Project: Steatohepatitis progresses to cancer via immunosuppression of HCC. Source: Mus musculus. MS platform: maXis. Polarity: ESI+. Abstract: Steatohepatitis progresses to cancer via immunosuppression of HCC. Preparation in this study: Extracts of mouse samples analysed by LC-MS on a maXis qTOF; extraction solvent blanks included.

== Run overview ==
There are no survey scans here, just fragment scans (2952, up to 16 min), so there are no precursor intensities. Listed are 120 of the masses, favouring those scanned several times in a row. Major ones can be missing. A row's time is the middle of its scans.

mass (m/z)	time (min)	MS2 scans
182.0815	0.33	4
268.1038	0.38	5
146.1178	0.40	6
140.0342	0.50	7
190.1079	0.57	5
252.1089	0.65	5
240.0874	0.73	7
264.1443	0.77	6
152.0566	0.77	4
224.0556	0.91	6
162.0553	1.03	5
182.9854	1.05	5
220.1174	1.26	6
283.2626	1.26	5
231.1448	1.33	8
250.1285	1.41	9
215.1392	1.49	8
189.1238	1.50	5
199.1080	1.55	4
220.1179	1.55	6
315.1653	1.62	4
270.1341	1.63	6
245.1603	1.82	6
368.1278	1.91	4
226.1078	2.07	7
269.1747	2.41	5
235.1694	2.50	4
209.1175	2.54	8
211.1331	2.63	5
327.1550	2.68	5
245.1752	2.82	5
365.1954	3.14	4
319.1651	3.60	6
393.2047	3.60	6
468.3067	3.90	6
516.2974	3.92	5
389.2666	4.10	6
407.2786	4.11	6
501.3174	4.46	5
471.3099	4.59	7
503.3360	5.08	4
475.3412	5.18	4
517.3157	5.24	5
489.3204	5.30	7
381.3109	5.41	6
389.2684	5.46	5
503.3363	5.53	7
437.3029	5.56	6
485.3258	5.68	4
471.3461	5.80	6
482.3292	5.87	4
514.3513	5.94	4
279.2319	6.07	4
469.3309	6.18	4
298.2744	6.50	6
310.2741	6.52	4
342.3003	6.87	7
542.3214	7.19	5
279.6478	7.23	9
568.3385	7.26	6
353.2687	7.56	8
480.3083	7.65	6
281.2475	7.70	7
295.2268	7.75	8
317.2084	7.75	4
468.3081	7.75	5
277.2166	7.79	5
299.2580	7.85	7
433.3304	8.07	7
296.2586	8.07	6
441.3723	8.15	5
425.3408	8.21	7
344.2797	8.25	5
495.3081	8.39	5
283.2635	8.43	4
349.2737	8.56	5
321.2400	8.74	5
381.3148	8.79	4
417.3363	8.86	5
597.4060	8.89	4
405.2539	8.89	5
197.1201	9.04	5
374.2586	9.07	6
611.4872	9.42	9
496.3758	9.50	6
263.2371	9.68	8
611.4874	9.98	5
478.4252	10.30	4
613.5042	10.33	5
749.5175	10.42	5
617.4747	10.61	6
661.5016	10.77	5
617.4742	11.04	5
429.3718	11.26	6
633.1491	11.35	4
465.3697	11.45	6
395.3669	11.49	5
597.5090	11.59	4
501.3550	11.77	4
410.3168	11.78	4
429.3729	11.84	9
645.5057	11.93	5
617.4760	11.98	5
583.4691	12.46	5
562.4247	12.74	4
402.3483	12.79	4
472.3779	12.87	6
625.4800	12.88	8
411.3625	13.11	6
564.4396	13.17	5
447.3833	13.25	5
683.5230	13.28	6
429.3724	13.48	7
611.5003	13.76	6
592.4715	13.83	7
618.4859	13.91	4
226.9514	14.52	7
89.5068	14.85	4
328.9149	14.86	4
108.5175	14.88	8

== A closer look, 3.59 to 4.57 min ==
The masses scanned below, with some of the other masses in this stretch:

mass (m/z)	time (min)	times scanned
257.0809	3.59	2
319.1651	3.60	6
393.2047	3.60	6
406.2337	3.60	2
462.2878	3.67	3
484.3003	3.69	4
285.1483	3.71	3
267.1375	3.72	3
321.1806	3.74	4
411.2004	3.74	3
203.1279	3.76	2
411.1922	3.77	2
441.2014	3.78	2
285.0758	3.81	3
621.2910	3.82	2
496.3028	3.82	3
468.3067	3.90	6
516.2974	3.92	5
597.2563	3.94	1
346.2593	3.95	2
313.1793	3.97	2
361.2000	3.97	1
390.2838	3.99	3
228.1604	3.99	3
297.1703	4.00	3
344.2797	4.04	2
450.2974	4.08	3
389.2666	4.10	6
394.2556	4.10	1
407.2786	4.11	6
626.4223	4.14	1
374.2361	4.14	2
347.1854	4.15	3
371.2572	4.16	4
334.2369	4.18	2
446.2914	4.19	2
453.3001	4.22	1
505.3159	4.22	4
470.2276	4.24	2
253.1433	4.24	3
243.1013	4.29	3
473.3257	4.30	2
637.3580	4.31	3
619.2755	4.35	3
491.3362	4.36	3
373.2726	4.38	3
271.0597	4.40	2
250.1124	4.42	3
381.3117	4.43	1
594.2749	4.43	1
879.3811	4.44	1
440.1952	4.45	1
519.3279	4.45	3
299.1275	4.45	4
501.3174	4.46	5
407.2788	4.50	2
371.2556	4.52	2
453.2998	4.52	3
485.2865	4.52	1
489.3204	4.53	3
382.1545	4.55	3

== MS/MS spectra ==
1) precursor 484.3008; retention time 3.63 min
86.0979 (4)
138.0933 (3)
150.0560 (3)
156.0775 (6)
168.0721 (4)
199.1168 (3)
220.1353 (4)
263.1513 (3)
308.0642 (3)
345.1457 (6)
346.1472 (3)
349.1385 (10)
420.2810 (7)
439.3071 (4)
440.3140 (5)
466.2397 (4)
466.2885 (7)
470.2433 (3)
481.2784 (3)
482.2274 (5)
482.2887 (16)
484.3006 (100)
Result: Losses from the precursor: H2O to 466.2885. No formula scored well. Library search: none.

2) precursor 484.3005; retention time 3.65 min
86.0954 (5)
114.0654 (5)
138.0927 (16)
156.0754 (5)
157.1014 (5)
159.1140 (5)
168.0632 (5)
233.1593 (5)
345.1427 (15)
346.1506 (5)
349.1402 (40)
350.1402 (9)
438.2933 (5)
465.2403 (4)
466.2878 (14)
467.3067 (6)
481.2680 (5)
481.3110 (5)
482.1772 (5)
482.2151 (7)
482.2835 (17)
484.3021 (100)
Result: Losses from the precursor: H2O to 466.2878, CH2O2 to 438.2933. Low-mass fragments fit 157.1014 C12H13+, 114.0654 C4H8N3O+. No formula scored well. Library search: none.

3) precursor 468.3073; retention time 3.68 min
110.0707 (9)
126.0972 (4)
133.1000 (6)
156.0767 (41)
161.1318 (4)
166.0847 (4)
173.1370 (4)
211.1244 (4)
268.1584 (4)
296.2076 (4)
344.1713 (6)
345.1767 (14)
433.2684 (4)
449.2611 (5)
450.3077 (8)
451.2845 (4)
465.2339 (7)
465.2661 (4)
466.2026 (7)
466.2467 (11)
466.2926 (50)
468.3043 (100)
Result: Best ion formula, uncertain: C24H42N3O6+.

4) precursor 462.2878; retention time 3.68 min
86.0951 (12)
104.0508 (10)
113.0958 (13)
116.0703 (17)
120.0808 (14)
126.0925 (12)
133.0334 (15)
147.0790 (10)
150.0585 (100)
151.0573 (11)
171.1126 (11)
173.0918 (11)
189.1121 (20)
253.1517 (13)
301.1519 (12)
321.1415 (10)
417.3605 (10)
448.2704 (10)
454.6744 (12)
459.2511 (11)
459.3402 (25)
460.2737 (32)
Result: Low-mass fragments fit 173.0918 C7H13N2O3+, 171.1126 C8H15N2O2+, 120.0808 C8H10N+, 116.0703 C5H10NO2+, 113.0958 C7H13O+. Tentative formulas, best first: C23H44NO6S+ 0.09. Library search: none.

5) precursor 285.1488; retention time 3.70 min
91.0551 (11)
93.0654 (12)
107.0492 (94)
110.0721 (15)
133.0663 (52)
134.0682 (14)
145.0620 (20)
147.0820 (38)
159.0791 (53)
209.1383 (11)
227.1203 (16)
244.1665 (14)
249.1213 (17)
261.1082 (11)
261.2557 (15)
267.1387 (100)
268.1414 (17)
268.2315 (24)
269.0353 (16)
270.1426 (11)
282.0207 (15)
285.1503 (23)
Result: The ion is C18H21O3+. Much of the strong signal is not assigned to this ion.

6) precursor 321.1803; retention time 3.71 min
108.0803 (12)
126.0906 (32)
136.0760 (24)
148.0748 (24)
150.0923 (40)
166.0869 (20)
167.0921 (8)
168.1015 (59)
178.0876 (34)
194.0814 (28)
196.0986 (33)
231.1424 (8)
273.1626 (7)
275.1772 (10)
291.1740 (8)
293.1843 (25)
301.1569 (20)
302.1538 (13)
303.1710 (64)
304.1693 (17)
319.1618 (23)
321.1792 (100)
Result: C17H25N2O4+; most likely C17H24N2O4 as [M+H]+. No structure assigned.
Fragment ions: 321.1792 = C17H25N2O4+ (precursor); 303.1710 = C17H23N2O3+; 293.1843 = C16H25N2O3+; 194.0814 = C10H12NO3+; 168.1015 = C9H14NO2+; 166.0869 = C9H12NO2+; 148.0748 = C9H10NO+; 136.0760 = C8H10NO+; 126.0906 = C7H12NO+; 108.0803 = C7H10N+

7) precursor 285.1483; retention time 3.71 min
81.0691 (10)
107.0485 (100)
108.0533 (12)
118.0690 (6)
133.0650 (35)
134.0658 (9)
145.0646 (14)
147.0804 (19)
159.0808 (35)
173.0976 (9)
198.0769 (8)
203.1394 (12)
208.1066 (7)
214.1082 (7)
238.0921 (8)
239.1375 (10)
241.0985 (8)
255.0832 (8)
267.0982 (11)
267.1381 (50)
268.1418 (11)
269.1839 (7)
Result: The ion is C18H21O3+.
Fragment ions: 267.1381 = C18H19O2+; 159.0808 = C11H11O+; 147.0804 = C10H11O+; 145.0646 = C10H9O+; 133.0650 = C9H9O+; 107.0485 = C7H7O+; 81.0691 = C6H9+

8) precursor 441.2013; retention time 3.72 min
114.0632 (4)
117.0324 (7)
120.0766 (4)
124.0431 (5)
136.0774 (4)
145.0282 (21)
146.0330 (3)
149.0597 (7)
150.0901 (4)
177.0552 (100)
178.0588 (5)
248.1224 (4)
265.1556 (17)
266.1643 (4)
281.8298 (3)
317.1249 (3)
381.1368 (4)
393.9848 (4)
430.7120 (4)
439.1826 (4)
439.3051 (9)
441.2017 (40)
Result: Tentatively Diferuloyl putrescine, COc1cc(C=CC(=O)NCCCCNC(=O)C=Cc2ccc(O)c(OC)c2)ccc1O or a related isomer (C24H28N2O6, [M+H]+). A better scan would help confirm this.
Structure candidates for C24H28N2O6 [M+H]+, most likely first: Diferuloyl putrescine, COc1cc(C=CC(=O)NCCCCNC(=O)C=Cc2ccc(O)c(OC)c2)ccc1O (31%); none of these (69%)
Fragment ions: 441.2017 = C24H29N2O6+ (precursor); 265.1556 = C14H21N2O3+; 177.0552 = C10H9O3+; 149.0597 = C9H9O2+; 145.0282 = C9H5O2+; 117.0324 = C8H5O+

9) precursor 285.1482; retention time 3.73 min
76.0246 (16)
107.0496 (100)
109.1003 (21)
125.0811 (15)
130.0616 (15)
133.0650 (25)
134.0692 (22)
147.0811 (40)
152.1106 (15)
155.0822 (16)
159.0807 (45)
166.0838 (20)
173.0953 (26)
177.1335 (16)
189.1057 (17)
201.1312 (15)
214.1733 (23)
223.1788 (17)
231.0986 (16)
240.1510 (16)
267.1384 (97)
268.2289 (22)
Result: The ion is C18H21O3+. Much of the strong signal is not assigned to this ion.

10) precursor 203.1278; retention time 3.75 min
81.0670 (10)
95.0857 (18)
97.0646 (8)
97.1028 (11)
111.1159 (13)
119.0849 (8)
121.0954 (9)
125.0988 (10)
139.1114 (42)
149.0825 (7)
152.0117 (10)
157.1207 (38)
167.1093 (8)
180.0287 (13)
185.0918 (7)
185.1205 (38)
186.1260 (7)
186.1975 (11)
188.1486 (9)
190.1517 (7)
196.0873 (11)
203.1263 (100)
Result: C10H19O4+; most likely C10H18O4 as [M+H]+. No structure assigned.

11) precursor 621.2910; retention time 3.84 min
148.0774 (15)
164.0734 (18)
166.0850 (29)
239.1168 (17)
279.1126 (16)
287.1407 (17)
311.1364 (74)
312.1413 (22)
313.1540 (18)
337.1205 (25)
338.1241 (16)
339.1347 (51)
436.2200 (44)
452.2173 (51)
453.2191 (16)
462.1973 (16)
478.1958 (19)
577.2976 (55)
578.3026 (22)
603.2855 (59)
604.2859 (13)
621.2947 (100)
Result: C33H41N4O8+; most likely C33H40N4O8 as [M+H]+. No structure assigned. Likely class: Tetrapyrroles and derivatives.
Fragment ions: 621.2947 = C33H41N4O8+ (precursor); 478.1958 = C26H28N3O6+; 462.1973 = C23H30N2O8+•; 452.2173 = C25H30N3O5+; 436.2200 = C22H32N2O7+•; 339.1347 = C19H19N2O4+; 338.1241 = C16H20NO7+; 313.1540 = C18H21N2O3+; 311.1364 = C15H21NO6+•; 287.1407 = C19H17N3+•; 279.1126 = C17H15N2O2+; 239.1168 = C15H15N2O+; 166.0850 = C7H10N4O+•

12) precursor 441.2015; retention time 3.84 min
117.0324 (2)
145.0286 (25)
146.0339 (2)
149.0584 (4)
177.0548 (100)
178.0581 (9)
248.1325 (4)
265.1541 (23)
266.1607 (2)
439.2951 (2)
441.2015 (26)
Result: Neutral formula C24H28N2O6 ([M+H]+); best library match Diferuloyl putrescine, SMILES COc1cc(C=CC(=O)NCCCCNC(=O)C=Cc2ccc(O)c(OC)c2)ccc1O.
Fragment ions: 441.2015 = C24H29N2O6+ (precursor); 265.1541 = C14H21N2O3+ from *NCCCCNC(=O)C=Cc1ccc(O)c(OC)c1; 177.0548 = C10H9O3+ feruloyl acylium; 145.0286 = C9H5O2+; 117.0324 = C8H5O+

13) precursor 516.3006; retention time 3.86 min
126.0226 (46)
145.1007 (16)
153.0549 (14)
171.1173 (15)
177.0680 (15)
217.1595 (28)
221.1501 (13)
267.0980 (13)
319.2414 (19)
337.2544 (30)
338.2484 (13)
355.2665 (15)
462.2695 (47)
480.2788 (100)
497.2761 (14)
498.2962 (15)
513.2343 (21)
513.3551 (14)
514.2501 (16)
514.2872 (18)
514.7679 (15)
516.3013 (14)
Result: The ion is C26H46NO7S+. Likely class: Steroids and steroid derivatives.
Structure candidates for C26H45NO7S [M+H]+, most likely first: taurohyocholic acid, CC(CCC(=O)NCCS(=O)(=O)O)C1CCC2C3C(O)C(O)C4CC(O)CCC4(C)C3CCC12C (11%); CC(CCC(=O)NCCS(=O)(=O)O)C1CCC2C3(O)CCC4CC(O)CCC4(C)C3CC(O)C12C (4%); none of these (85%)
Fragment ions: 516.3013 = C26H46NO7S+ (precursor); 480.2788 = C26H42NO5S+; 355.2665 = C21H39O2S+; 338.2484 = C23H32NO+; 337.2544 = C21H37OS+; 319.2414 = C24H31+; 217.1595 = C15H21O+; 171.1173 = C13H15+; 153.0549 = C8H9O3+; 145.1007 = C11H13+; 126.0226 = C2H8NO3S+

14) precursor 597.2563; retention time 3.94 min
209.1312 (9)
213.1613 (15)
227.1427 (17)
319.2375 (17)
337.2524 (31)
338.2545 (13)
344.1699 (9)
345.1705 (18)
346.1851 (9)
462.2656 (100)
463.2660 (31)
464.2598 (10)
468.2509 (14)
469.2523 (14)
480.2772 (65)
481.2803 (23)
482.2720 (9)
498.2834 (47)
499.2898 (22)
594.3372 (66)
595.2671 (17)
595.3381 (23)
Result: Best ion formula, uncertain: C26H46NO10S2+. What was isolated is the M+1 isotope of that ion.

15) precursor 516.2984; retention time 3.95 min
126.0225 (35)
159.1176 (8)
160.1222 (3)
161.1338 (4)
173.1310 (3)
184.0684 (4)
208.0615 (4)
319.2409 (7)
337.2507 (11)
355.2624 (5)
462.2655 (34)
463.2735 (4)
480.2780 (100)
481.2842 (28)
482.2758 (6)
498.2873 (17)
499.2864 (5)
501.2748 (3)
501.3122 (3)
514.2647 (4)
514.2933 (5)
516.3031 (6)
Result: C26H45NO7S, [M+H]+: taurohyocholic acid or an isomer (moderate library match). CC12CCC3C(C(O)C(O)C4CC(O)CCC43C)C1CCC2C(C)CCC(=O)NCCS(=O)(=O)O. Class: Lipids and lipid-like molecules > Steroids and steroid derivatives.
Fragment ions: 516.3031 = C26H46NO7S+ (precursor); 498.2873 = C26H44NO6S+; 480.2780 = C26H42NO5S+; 463.2735 = C23H43O7S+; 462.2655 = C26H40NO4S+; 355.2624 = C24H35O2+; 337.2507 = C24H33O+; 319.2409 = C24H31+; 126.0225 = C2H8NO3S+

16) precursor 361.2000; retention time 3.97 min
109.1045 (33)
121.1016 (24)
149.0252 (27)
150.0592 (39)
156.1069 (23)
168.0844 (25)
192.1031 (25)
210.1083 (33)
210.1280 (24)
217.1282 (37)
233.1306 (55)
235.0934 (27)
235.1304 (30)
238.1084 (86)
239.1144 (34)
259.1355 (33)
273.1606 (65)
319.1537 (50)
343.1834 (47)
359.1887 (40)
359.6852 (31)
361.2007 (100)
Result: Best ion formula, uncertain: C21H29O5+. A better scan would help confirm this. Much of the strong signal is not assigned to this ion.

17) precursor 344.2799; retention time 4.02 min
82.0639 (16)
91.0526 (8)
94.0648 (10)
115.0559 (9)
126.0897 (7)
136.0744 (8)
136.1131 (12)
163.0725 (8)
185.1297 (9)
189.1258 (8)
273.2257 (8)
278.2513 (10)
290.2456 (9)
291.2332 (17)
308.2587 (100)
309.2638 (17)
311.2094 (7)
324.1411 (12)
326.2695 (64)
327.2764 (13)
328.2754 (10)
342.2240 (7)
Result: The ion is C19H38NO4+.
Fragment ions: 326.2695 = C19H36NO3+; 308.2587 = C19H34NO2+; 94.0648 = C6H8N+

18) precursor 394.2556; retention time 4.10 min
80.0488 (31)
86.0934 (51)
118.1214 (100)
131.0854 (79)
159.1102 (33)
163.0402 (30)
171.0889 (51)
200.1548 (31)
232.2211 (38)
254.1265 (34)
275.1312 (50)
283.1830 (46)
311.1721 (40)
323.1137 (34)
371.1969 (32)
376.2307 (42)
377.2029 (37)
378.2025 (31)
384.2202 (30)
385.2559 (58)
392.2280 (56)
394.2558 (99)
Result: Low-mass fragments fit 131.0854 C10H11+, 80.0488 C5H6N+. No formula scored well. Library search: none.

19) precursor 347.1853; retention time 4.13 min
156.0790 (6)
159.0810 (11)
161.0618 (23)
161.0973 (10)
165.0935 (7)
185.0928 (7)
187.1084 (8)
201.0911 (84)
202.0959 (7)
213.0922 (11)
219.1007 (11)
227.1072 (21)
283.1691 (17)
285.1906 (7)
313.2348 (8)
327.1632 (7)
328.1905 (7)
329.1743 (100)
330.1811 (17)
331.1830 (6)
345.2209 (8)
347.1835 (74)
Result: C20H27O5+; most likely C20H26O5 as [M+H]+. No structure assigned.
Structure candidates for C20H26O5 [M+H]+, most likely first: CC(O)(CO)c1ccc2c(c1)C(=O)CC1C(C)(C(=O)O)CCCC21C (44%); none of these (56%)
Fragment ions: 347.1835 = C20H27O5+ (precursor); 330.1811 = C20H26O4+•; 329.1743 = C20H25O4+; 283.1691 = C19H23O2+; 227.1072 = C15H15O2+; 219.1007 = C13H15O3+; 201.0911 = C13H13O2+; 159.0810 = C11H11O+

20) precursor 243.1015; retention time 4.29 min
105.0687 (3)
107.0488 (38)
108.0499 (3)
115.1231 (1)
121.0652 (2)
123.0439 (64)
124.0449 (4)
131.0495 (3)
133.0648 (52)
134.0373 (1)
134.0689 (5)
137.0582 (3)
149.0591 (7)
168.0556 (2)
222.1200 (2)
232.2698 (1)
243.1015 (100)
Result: Level 2: Equol | C15H14O3 | [M+H]+ | Oc1ccc(C2COc3cc(O)ccc3C2)cc1. Class: Isoflavonoids.
Fragment ions: 243.1015 = C15H15O3+ (precursor); 149.0591 = C9H9O2+ from *C1COc2cc(O)ccc2C1; 133.0648 = C9H9O+; 123.0439 = C7H7O2+; 121.0652 = C8H9O+; 107.0488 = C7H7O+ hydroxybenzyl

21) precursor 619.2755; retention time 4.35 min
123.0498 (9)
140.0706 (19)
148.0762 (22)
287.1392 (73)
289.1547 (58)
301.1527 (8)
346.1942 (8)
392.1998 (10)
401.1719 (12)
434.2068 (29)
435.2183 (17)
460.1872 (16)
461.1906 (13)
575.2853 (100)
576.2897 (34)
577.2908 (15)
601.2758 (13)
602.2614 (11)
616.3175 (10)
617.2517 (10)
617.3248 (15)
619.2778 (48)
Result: C33H39N4O8+; most likely C33H38N4O8 as [M+H]+. No structure assigned. Likely class: Tetrapyrroles and derivatives.
Structure candidates for C33H38N4O8 [M+H]+, most likely first: C=CC1=C(C)C(Cc2[nH]c(C3c4[nH]c(CC5NC(=O)C(C)=C5CCO)c(C)c4C(=O)C3C(=O)O)c(CCC(=O)O)c2C)NC1=O (in silico) (16%); none of these (84%)
Fragment ions: 619.2778 = C33H39N4O8+ (precursor); 575.2853 = C32H39N4O6+; 461.1906 = C23H29N2O8+; 460.1872 = C26H26N3O5+; 435.2183 = C28H27N4O+; 434.2068 = C25H28N3O4+; 401.1719 = C21H25N2O6+; 392.1998 = C28H26NO+; 289.1547 = C16H21N2O3+; 287.1392 = C16H19N2O3+; 148.0762 = C9H10NO+; 140.0706 = C7H10NO2+

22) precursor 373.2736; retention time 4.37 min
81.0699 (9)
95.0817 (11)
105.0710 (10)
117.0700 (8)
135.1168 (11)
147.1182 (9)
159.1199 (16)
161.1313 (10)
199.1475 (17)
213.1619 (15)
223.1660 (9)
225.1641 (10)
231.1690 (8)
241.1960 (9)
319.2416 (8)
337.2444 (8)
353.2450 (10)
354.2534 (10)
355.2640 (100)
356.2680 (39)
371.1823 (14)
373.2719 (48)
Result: The ion is C24H37O3+. Likely class: Steroids and steroid derivatives.
Fragment ions: 373.2719 = C24H37O3+ (precursor); 355.2640 = C24H35O2+; 354.2534 = C24H34O2+•; 319.2416 = C24H31+; 241.1960 = C18H25+; 225.1641 = C17H21+; 199.1475 = C15H19+; 135.1168 = C10H15+; 117.0700 = C9H9+; 81.0699 = C6H9+

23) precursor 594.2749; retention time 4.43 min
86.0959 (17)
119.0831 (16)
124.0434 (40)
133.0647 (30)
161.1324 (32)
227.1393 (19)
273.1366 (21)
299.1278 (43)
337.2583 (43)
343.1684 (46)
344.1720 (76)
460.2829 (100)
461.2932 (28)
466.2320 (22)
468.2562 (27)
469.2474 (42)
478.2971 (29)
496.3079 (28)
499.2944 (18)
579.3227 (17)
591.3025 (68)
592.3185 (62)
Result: Low-mass fragments fit 161.1324 C12H17+, 86.0959 C5H12N+. No formula scored well. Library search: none.

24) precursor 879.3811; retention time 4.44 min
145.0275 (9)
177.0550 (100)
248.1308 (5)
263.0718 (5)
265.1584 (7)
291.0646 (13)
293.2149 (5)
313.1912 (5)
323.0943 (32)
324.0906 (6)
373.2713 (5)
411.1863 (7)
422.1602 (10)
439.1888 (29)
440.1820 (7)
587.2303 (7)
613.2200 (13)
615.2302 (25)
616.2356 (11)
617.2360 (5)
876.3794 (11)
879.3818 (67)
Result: C48H55N4O12+; most likely C48H54N4O12 as [M+H]+. No structure assigned.
Fragment ions: 879.3818 = C48H55N4O12+ (precursor); 587.2303 = C35H31N4O5+; 440.1820 = C23H26N3O6+; 439.1888 = C29H27O4+; 422.1602 = C24H24NO6+; 313.1912 = C19H25N2O2+; 291.0646 = C18H11O4+; 265.1584 = C19H21O+; 263.0718 = C5H15N2O10+; 177.0550 = C10H9O3+; 145.0275 = C9H5O2+

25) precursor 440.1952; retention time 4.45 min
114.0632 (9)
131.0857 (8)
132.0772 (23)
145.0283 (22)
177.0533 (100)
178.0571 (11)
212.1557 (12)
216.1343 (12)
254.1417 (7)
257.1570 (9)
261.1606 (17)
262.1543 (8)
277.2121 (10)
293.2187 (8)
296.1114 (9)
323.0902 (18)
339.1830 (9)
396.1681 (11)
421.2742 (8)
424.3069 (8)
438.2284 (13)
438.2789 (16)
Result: Low-mass fragments fit 131.0857 C10H11+. No formula scored well. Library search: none.

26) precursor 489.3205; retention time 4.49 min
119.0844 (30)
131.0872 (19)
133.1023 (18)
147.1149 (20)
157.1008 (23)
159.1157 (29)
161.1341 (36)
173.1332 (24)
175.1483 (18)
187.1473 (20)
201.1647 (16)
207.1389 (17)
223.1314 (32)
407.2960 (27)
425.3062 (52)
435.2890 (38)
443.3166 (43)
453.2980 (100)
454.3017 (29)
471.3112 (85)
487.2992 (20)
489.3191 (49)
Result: The ion is C29H45O6+.
Structure candidates for C29H44O6 [M+H]+, most likely first: CC1(C)CCC2(C(=O)O)CCC3=C(CCC4C3(C)CCC3C4(C)CC(O)C(O)C3(C)C(=O)O)C2C1 (12%); none of these (88%)
Fragment ions: 489.3191 = C29H45O6+ (precursor); 471.3112 = C29H43O5+; 453.2980 = C29H41O4+; 443.3166 = C28H43O4+; 435.2890 = C29H39O3+; 425.3062 = C28H41O3+; 407.2960 = C28H39O2+; 187.1473 = C14H19+; 175.1483 = C13H19+; 173.1332 = C13H17+; 159.1157 = C12H15+; 157.1008 = C12H13+; 119.0844 = C9H11+

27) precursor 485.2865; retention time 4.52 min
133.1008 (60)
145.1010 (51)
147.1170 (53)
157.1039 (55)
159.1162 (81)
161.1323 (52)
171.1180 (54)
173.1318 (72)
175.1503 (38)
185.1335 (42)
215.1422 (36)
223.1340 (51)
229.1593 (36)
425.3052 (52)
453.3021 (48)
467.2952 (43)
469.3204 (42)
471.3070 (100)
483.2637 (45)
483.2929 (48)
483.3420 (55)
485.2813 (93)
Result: Low-mass fragments fit 173.1318 C13H17+, 161.1323 C12H17+, 159.1162 C12H15+, 147.1170 C11H15+, 145.1010 C11H13+, 133.1008 C10H13+. No formula scored well. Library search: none.

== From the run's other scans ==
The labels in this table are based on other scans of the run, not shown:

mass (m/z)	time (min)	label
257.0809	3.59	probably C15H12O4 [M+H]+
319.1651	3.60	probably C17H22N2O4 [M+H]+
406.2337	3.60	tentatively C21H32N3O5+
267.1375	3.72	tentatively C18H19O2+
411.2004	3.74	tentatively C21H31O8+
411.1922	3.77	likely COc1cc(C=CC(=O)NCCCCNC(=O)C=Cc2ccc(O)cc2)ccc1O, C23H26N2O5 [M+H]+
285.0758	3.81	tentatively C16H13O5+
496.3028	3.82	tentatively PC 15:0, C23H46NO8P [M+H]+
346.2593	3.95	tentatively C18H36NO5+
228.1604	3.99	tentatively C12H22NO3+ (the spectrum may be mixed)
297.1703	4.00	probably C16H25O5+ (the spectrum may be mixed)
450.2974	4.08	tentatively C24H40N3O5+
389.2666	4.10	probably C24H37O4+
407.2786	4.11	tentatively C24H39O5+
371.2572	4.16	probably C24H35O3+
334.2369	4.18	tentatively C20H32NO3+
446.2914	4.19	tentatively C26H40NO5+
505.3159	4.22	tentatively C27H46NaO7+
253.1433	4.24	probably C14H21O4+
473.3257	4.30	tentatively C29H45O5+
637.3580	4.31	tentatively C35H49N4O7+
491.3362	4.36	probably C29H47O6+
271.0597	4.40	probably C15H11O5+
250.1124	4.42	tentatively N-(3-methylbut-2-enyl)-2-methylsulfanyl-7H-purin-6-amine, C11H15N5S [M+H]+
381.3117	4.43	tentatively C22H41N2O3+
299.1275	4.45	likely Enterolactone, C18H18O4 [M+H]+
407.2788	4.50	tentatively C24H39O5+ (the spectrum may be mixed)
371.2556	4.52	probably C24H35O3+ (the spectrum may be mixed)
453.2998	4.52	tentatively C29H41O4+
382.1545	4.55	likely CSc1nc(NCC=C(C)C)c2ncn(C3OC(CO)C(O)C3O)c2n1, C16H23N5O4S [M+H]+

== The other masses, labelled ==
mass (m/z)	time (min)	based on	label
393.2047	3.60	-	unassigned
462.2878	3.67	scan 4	unassigned
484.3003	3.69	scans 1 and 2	unassigned
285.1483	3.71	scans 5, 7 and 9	probably C18H21O3+ (the spectrum may be mixed)
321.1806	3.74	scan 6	probably C17H24N2O4 [M+H]+
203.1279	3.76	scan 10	probably C10H18O4 [M+H]+
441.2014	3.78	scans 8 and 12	putatively Diferuloyl putrescine, C24H28N2O6 [M+H]+
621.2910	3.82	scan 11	probably C33H40N4O8 [M+H]+
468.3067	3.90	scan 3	tentatively C24H42N3O6+
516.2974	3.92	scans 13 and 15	tentatively taurohyocholic acid or an isomer, C26H45NO7S [M+H]+
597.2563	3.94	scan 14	perhaps an isotope peak of C26H46NO10S2+
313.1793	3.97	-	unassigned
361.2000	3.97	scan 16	tentatively C21H29O5+ (the spectrum may be mixed)
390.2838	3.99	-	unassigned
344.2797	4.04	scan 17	C19H38NO4+
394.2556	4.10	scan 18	unassigned
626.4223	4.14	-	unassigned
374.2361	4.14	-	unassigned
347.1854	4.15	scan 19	probably C20H26O5 [M+H]+
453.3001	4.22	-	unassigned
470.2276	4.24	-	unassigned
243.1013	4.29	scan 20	putatively Equol, C15H14O3 [M+H]+
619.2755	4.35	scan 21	probably C33H38N4O8 [M+H]+
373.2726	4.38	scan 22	C24H37O3+
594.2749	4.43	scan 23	unassigned
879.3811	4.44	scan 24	probably C48H54N4O12 [M+H]+
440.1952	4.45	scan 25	unassigned
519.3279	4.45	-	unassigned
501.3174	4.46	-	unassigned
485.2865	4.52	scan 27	unassigned
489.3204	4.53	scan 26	C29H45O6+